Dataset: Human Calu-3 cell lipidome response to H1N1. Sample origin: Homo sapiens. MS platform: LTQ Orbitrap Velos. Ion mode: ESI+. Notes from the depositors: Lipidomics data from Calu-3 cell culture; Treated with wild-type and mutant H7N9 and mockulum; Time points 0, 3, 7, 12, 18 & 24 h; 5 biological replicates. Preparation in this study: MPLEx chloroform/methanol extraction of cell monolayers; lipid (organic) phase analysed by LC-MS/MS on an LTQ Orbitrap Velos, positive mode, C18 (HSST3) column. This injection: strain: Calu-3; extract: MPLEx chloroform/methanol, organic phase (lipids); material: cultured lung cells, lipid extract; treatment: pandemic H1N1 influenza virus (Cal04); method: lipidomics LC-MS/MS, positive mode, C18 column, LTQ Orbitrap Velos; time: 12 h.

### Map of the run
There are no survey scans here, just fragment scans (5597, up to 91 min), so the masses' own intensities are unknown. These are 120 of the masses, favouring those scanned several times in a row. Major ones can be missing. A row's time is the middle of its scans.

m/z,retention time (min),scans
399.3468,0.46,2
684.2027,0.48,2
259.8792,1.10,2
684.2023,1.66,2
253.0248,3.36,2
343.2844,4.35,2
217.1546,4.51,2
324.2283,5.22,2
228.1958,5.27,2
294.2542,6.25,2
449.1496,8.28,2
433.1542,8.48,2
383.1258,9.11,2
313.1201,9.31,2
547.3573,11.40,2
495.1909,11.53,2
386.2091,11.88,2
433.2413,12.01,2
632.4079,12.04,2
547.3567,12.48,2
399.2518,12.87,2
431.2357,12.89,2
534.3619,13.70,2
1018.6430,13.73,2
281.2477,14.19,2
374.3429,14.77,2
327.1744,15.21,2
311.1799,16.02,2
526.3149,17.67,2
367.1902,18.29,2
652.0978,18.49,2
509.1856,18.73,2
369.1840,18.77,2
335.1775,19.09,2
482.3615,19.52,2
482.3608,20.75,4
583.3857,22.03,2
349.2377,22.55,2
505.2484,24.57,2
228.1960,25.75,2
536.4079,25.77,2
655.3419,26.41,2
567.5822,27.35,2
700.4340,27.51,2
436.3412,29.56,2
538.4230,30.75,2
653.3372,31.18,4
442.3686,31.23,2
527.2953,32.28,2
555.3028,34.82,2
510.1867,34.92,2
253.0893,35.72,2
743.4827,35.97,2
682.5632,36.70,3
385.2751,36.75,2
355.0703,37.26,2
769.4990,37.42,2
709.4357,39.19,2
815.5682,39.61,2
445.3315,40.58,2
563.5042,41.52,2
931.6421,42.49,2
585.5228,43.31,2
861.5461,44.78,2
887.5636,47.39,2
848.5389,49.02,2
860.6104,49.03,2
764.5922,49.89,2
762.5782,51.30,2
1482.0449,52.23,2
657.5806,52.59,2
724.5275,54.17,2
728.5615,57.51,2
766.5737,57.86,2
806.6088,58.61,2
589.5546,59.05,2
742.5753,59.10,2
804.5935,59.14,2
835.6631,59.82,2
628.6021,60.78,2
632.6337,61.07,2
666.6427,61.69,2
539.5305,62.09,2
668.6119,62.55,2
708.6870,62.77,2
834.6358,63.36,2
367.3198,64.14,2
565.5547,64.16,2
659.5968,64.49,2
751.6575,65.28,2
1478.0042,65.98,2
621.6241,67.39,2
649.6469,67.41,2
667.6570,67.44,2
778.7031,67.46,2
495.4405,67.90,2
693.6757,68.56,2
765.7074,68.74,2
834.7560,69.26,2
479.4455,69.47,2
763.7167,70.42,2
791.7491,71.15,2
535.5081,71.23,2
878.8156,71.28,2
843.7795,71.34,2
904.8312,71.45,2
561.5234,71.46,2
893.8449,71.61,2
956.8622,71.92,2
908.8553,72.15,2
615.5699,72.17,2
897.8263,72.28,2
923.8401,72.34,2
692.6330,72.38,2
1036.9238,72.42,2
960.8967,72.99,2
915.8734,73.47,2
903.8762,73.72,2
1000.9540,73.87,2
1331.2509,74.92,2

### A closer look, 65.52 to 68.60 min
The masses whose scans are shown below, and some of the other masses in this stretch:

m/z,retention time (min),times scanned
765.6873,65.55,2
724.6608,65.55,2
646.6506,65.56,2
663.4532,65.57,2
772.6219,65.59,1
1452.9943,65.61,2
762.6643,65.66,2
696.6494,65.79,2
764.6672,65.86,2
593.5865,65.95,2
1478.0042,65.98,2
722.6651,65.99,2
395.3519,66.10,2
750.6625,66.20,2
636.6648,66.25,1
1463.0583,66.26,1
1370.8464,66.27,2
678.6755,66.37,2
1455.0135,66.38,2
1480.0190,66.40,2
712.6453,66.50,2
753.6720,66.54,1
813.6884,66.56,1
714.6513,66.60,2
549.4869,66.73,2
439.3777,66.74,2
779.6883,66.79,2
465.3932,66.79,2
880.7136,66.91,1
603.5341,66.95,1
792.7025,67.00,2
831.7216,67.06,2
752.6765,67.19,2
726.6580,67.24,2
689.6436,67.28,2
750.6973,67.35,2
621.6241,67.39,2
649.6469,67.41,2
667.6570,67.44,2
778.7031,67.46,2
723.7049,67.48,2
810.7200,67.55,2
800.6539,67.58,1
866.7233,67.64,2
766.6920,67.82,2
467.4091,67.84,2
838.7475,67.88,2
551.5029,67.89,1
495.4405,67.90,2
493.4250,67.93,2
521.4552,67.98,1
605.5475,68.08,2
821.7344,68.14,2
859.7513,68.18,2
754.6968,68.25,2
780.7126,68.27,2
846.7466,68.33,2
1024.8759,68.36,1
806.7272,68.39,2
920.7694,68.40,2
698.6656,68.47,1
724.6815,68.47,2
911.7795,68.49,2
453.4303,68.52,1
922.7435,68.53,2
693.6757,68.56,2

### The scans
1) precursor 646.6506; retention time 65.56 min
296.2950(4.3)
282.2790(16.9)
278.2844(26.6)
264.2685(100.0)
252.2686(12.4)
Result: ceramide; Cer 18:1;O2/25:0; C43H85NO3; [M+H-H2O]+.
Peak assignments:
- 296.2950 = C19H38NO+
- 282.2790 = C18H36NO+
- 278.2844 = C19H36N+
- 264.2685 = C18H34N+
- 252.2686 = C17H34N+

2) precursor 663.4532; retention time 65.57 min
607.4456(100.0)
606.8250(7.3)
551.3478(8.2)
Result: Ion formula C42H64O4P+; adduct and structure open. This scan alone may not settle the call.

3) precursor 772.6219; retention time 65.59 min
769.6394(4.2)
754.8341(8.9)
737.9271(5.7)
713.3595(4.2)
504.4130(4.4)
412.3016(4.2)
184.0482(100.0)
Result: Best ion formula, uncertain: C44H87NO7P+.

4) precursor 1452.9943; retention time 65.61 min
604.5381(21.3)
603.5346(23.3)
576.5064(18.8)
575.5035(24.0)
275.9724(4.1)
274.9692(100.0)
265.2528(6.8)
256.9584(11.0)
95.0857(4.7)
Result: Best ion formula, uncertain: C79H146NaO17P2+. The selected precursor is its M+1 isotope peak.

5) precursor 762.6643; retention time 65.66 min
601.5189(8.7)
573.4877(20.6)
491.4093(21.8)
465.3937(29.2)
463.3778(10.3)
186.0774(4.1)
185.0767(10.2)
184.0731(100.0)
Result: [M+NH4]+ of TG 44:3, C47H84O6 (rule-based lipid annotation).
Peak assignments:
- 601.5189 = C39H69O4+
- 573.4877 = C37H65O4+
- 491.4093 = C31H55O4+
- 465.3937 = C29H53O4+
- 463.3778 = C29H51O4+

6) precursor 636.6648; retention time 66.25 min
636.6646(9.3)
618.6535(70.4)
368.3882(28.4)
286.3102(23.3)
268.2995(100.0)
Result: Ion C42H86NO2+, likely [M+H]+ of C42H85NO2; structure open.
Peak assignments:
- 636.6646 = C42H86NO2+ precursor
- 618.6535 = C42H84NO+ loss of H2O
- 368.3882 = C24H50NO+
- 286.3102 = C18H40NO+
- 268.2995 = C18H38N+
Structure candidates for C42H85NO2 [M+H]+, most likely first:
- 52% N-[(2S,3R)-3-hydroxyoctadecan-2-yl]tetracosanamide, CCCCCCCCCCCCCCCCCCCCCCCC(=O)NC(C)C(O)CCCCCCCCCCCCCCC
- 5% N-(1-hydroxyoctadecan-2-yl)tetracosanamide, CCCCCCCCCCCCCCCCCCCCCCCC(=O)NC(CO)CCCCCCCCCCCCCCCC
- 43% other

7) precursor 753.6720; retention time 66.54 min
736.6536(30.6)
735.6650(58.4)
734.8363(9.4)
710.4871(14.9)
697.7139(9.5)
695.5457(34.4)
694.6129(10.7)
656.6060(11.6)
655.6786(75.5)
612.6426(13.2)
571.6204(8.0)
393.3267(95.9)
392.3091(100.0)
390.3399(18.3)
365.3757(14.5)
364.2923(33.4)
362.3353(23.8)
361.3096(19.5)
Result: Ion formula C45H89N2O6+; adduct and structure open. This ion alone may not settle the call.
Peak assignments:
- 735.6650 = C45H87N2O5+ loss of H2O
- 612.6426 = C43H82N+
- 571.6204 = C41H79+
- 393.3267 = C27H41N2+
- 392.3091 = C28H40O+•
- 365.3757 = C25H49O+
- 361.3096 = C24H41O2+

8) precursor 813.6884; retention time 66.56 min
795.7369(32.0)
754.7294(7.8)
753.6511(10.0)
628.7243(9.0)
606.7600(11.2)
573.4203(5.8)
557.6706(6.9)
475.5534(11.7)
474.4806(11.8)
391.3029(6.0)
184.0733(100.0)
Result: sphingomyelin; SM 42:2;O2; C47H93N2O6P; [M+H]+. Sum composition; the individual chains are not resolved.
Peak assignments:
- 753.6511 = C46H90O5P+ loss of CH4N2O
- 184.0733 = C5H15NO4P+

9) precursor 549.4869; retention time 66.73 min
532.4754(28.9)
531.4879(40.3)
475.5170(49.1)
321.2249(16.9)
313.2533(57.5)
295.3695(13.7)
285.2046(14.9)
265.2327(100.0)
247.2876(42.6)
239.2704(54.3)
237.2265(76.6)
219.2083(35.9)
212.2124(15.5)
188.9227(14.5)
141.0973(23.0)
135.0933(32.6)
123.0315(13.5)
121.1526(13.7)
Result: Ion formula C35H65O4+; adduct and structure open. This scan alone may not settle the call.

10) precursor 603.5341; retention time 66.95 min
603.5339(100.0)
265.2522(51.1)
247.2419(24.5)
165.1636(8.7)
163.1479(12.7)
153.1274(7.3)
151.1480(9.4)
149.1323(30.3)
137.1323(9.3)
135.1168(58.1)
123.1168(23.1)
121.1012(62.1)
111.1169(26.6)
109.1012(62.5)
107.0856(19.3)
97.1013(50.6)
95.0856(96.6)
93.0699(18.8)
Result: Ion formula C39H71O4+; adduct and structure open. Class: Glycerolipids.
Peak assignments:
- 603.5339 = C39H71O4+ precursor
- 265.2522 = C18H33O+
- 247.2419 = C18H31+
- 165.1636 = C12H21+
- 163.1479 = C12H19+
- 153.1274 = C10H17O+
- 151.1480 = C11H19+
- 149.1323 = C11H17+
- 137.1323 = C10H17+
- 135.1168 = C10H15+
- 123.1168 = C9H15+
- 121.1012 = C9H13+
- 111.1169 = C8H15+
- 109.1012 = C8H13+
- 107.0856 = C8H11+
- 97.1013 = C7H13+
- 95.0856 = C7H11+
- 93.0699 = C7H9+

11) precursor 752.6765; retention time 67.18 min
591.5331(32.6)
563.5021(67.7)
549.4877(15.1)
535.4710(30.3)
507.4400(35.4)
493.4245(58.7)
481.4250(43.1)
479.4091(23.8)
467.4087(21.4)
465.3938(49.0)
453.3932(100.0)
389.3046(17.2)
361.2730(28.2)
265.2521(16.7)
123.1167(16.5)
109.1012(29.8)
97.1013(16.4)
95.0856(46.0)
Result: [M+NH4]+ of TG 43:1, C46H86O6 (rule-based lipid annotation).
Peak assignments:
- 591.5331 = C38H71O4+
- 563.5021 = C36H67O4+
- 549.4877 = C35H65O4+
- 535.4710 = C34H63O4+
- 507.4400 = C32H59O4+
- 493.4245 = C31H57O4+
- 481.4250 = C30H57O4+
- 479.4091 = C30H55O4+
- 467.4087 = C29H55O4+
- 465.3938 = C29H53O4+
- 453.3932 = C28H53O4+
- 389.3046 = C25H41O3+
- 361.2730 = C23H37O3+
- 265.2521 = C18H33O+
- 123.1167 = C9H15+
- 109.1012 = C8H13+
- 97.1013 = C7H13+
- 95.0856 = C7H11+

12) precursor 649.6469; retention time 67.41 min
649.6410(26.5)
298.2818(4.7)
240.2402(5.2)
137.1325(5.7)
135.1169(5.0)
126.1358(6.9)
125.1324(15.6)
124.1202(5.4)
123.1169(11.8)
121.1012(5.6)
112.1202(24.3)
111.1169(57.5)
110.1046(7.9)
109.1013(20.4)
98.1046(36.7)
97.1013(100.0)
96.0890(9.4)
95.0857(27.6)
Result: By mass alone: 137.1325 C10H17+, 125.1324 C9H17+, 123.1169 C9H15+, 121.1012 C9H13+, 111.1169 C8H15+, 109.1013 C8H13+, 97.1013 C7H13+, 95.0857 C7H11+. No confident formula. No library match.

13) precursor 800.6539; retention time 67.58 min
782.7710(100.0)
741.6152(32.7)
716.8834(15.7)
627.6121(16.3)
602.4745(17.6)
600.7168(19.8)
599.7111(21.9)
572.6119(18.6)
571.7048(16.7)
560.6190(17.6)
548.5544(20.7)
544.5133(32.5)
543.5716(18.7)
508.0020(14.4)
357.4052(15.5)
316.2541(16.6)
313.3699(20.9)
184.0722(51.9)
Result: Lipid: PC O-38:2 (C46H90NO7P, [M+H]+).
Peak assignments:
- 741.6152 = C44H86O6P+ loss of C2H5NO
- 572.6119 = C40H78N+
- 184.0722 = C5H15NO4P+

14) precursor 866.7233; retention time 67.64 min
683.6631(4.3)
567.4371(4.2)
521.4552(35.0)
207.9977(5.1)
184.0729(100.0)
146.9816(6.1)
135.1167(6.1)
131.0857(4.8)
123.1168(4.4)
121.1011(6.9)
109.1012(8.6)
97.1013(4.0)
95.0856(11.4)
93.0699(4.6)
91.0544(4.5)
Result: Level 3: TG 52:7 | C55H92O6 | [M+NH4]+.
Peak assignments:
- 521.4552 = C33H61O4+
- 135.1167 = C10H15+
- 131.0857 = C10H11+
- 123.1168 = C9H15+
- 121.1011 = C9H13+
- 109.1012 = C8H13+
- 97.1013 = C7H13+
- 95.0856 = C7H11+
- 93.0699 = C7H9+
- 91.0544 = C7H7+

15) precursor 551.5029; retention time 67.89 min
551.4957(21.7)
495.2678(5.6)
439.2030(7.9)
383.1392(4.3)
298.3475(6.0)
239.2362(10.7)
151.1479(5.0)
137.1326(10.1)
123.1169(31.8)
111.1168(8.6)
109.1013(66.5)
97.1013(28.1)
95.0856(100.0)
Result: Ion formula C35H67O4+; adduct and structure open. Class: Glycerolipids.
Peak assignments:
- 239.2362 = C16H31O+
- 151.1479 = C11H19+
- 137.1326 = C10H17+
- 123.1169 = C9H15+
- 111.1168 = C8H15+
- 109.1013 = C8H13+
- 97.1013 = C7H13+
- 95.0856 = C7H11+

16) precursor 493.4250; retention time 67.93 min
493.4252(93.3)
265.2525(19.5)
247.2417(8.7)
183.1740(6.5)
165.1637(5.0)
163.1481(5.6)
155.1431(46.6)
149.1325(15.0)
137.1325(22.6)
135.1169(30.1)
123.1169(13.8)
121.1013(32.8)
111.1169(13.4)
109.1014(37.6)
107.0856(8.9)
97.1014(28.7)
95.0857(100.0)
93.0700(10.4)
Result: Ion C31H57O4+, likely [M+H-H2O]+ of C31H58O5; structure open. Class: Glycerolipids.
Peak assignments:
- 493.4252 = C31H57O4+ precursor
- 265.2525 = C18H33O+
- 247.2417 = C18H31+
- 183.1740 = C12H23O+
- 165.1637 = C12H21+
- 163.1481 = C12H19+
- 155.1431 = C10H19O+
- 149.1325 = C11H17+
- 137.1325 = C10H17+
- 135.1169 = C10H15+
- 123.1169 = C9H15+
- 121.1013 = C9H13+
- 111.1169 = C8H15+
- 109.1014 = C8H13+
- 107.0856 = C8H11+
- 97.1014 = C7H13+
- 95.0857 = C7H11+
- 93.0700 = C7H9+

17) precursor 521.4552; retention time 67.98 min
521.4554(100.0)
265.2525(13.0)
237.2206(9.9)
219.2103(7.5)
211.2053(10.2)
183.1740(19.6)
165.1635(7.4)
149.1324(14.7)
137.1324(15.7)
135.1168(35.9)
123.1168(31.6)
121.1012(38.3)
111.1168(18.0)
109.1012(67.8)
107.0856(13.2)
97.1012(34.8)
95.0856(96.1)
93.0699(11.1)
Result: Ion formula C33H61O4+; adduct and structure open. Class: Glycerolipids.
Peak assignments:
- 521.4554 = C33H61O4+ precursor
- 265.2525 = C18H33O+
- 237.2206 = C16H29O+
- 219.2103 = C16H27+
- 211.2053 = C14H27O+
- 183.1740 = C12H23O+
- 165.1635 = C12H21+
- 149.1324 = C11H17+
- 137.1324 = C10H17+
- 135.1168 = C10H15+
- 123.1168 = C9H15+
- 121.1012 = C9H13+
- 111.1168 = C8H15+
- 109.1012 = C8H13+
- 107.0856 = C8H11+
- 97.1012 = C7H13+
- 95.0856 = C7H11+
- 93.0699 = C7H9+

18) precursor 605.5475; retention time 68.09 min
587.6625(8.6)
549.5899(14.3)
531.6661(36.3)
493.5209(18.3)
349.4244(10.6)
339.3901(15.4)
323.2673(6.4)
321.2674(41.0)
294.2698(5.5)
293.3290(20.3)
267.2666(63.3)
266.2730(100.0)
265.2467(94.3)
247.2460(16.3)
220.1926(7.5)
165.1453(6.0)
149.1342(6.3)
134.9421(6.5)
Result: Ion formula C39H73O4+; adduct and structure open. This scan alone may not settle the call.

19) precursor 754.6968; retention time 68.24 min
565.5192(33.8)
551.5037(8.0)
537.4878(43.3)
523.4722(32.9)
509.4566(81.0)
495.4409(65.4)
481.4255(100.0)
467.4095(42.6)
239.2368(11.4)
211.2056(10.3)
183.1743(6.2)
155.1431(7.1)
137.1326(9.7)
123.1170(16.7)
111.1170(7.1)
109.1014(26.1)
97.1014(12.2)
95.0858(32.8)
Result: Best ion formula, uncertain: C46H92NO6+.
Peak assignments:
- 565.5192 = C36H69O4+
- 551.5037 = C35H67O4+
- 537.4878 = C34H65O4+
- 523.4722 = C33H63O4+
- 509.4566 = C32H61O4+
- 495.4409 = C31H59O4+
- 481.4255 = C30H57O4+
- 467.4095 = C29H55O4+
- 239.2368 = C16H31O+
- 211.2056 = C14H27O+
- 183.1743 = C12H23O+
- 155.1431 = C10H19O+
- 137.1326 = C10H17+
- 123.1170 = C9H15+
- 111.1170 = C8H15+
- 109.1014 = C8H13+
- 97.1014 = C7H13+
- 95.0858 = C7H11+

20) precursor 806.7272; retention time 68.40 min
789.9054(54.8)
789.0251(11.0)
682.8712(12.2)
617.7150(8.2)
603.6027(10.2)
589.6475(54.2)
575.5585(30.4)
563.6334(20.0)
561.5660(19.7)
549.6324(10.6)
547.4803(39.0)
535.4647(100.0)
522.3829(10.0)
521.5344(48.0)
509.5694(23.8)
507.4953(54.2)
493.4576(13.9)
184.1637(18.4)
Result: Ion formula C50H96NO6+; adduct and structure open. This scan alone may not settle the call.

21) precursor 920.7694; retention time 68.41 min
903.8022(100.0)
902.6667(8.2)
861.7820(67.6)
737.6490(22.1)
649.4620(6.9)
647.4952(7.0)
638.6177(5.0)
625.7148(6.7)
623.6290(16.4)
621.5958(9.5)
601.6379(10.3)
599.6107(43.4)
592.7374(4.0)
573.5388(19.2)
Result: Best ion formula, uncertain: C59H102NO6+.

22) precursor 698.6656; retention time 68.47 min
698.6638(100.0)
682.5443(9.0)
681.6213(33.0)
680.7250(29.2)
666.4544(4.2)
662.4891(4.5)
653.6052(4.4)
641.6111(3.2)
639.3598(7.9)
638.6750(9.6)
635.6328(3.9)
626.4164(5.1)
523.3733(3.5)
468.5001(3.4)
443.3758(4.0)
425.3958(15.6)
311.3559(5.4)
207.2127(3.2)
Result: Best ion formula, uncertain: C43H88NO5+.

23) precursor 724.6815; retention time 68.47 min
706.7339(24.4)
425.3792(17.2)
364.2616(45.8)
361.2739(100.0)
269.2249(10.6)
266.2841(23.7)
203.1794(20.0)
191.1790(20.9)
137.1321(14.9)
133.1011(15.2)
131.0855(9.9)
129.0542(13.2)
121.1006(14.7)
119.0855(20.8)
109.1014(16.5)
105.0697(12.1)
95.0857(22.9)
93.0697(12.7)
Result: Formula candidates: C45H90NO5+ 0.77. If right, neutral C45H86O5, [M+NH4]+. Assuming C45H90NO5+: fragment formulas: 361.2739 C23H37O3+, 269.2249 C20H29+, 266.2841 C18H36N+, 203.1794 C15H23+, 191.1790 C14H23+, 137.1321 C10H17+, 133.1011 C10H13+, 131.0855 C10H11+, 129.0542 C6H9O3+, 121.1006 C9H13+, 119.0855 C9H11+, 109.1014 C8H13+, 105.0697 C8H9+, 95.0857 C7H11+, 93.0697 C7H9+. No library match.

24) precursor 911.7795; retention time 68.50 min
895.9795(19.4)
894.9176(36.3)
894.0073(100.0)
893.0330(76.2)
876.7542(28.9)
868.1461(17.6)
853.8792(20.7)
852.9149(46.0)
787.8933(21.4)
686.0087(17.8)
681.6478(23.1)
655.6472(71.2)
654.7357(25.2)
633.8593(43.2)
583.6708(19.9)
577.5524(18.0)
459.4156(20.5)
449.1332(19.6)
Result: Best ion formula, uncertain: C57H103N2O6+. This ion alone may not settle the call.

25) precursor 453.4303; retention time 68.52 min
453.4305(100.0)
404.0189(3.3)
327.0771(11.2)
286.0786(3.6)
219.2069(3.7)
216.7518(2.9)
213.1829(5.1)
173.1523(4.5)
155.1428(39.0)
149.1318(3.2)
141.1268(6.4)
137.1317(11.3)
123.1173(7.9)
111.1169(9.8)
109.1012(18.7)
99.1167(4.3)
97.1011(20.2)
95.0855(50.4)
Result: Best ion formula, uncertain: C29H57O3+.
Peak assignments:
- 453.4305 = C29H57O3+ precursor
- 155.1428 = C10H19O+
- 149.1318 = C11H17+
- 141.1268 = C9H17O+
- 137.1317 = C10H17+
- 123.1173 = C9H15+
- 111.1169 = C8H15+
- 109.1012 = C8H13+
- 99.1167 = C7H15+
- 97.1011 = C7H13+
- 95.0855 = C7H11+

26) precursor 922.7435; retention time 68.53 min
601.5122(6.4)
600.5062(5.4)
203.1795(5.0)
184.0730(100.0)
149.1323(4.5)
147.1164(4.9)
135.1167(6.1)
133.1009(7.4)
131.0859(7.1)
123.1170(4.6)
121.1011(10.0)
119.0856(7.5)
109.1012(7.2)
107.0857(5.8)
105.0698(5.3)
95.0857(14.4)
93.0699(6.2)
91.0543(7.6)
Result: By mass alone: 135.1167 C10H15+, 133.1009 C10H13+, 131.0859 C10H11+, 121.1011 C9H13+, 119.0856 C9H11+, 109.1012 C8H13+, 107.0857 C8H11+, 105.0698 C8H9+, 95.0857 C7H11+, 93.0699 C7H9+, 91.0543 C7H7+. No confident formula. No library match.

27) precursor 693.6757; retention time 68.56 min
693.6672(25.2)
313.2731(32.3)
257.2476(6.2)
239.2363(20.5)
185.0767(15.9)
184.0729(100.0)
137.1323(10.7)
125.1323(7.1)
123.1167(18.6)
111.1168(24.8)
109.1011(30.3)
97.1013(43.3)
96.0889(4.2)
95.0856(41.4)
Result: By mass alone: 137.1323 C10H17+, 125.1323 C9H17+, 123.1167 C9H15+, 111.1168 C8H15+, 109.1011 C8H13+, 97.1013 C7H13+, 95.0856 C7H11+. No confident formula. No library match.

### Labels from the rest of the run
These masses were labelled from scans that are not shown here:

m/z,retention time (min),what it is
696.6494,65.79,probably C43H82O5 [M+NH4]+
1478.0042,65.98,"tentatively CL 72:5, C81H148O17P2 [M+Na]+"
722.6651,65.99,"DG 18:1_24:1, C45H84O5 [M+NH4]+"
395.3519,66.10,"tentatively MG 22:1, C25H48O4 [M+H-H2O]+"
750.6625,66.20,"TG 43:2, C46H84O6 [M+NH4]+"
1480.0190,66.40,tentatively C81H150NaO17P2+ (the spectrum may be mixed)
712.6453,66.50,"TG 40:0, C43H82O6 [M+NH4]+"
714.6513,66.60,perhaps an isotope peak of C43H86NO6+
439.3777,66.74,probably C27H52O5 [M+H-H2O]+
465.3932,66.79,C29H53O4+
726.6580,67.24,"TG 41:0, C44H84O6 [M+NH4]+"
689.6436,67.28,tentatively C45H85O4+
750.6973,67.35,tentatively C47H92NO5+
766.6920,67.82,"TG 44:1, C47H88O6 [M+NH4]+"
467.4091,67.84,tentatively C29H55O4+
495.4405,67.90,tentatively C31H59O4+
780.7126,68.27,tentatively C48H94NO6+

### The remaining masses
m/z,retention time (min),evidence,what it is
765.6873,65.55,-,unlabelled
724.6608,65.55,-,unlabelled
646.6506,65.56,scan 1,"Cer 18:1;O2/25:0, C43H85NO3 [M+H-H2O]+"
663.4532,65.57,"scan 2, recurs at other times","probably C42H64O4P+ (perhaps background, or a peak's tail)"
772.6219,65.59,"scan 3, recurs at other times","tentatively C44H87NO7P+ (perhaps background, or a peak's tail)"
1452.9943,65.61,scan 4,perhaps an isotope peak of C79H146NaO17P2+
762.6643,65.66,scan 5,"TG 44:3, C47H84O6 [M+NH4]+"
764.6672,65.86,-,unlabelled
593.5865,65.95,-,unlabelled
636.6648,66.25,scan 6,probably C42H85NO2 [M+H]+
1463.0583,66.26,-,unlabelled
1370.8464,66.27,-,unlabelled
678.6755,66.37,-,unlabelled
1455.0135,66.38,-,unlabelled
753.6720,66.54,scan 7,probably C45H89N2O6+
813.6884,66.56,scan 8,"SM 42:2;O2, C47H93N2O6P [M+H]+"
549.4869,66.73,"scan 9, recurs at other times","probably C35H65O4+ (perhaps background, or a peak's tail)"
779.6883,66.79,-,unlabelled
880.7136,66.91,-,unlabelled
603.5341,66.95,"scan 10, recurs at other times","C39H71O4+ (perhaps background, or a peak's tail)"
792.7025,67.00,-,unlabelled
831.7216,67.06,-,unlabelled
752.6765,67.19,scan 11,"TG 43:1, C46H86O6 [M+NH4]+"
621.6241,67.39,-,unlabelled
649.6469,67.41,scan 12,unlabelled
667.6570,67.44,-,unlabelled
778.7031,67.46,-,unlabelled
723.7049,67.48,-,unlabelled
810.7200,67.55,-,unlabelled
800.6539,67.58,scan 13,"PC O-38:2, C46H90NO7P [M+H]+"
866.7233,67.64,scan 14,"TG 52:7, C55H92O6 [M+NH4]+"
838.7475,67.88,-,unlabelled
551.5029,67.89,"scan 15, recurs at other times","C35H67O4+ (perhaps background, or a peak's tail)"
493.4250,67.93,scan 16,probably C31H58O5 [M+H-H2O]+
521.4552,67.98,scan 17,C33H61O4+
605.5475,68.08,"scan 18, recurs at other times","probably C39H73O4+ (perhaps background, or a peak's tail)"
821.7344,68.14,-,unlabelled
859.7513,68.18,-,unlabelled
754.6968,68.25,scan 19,tentatively C46H92NO6+
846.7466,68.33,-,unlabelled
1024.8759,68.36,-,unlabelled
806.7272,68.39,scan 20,probably C50H96NO6+
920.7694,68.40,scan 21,tentatively C59H102NO6+
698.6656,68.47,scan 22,tentatively C43H88NO5+
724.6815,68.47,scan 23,unlabelled
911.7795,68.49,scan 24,tentatively C57H103N2O6+
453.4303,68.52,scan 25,tentatively C29H57O3+
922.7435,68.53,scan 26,unlabelled
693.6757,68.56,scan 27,unlabelled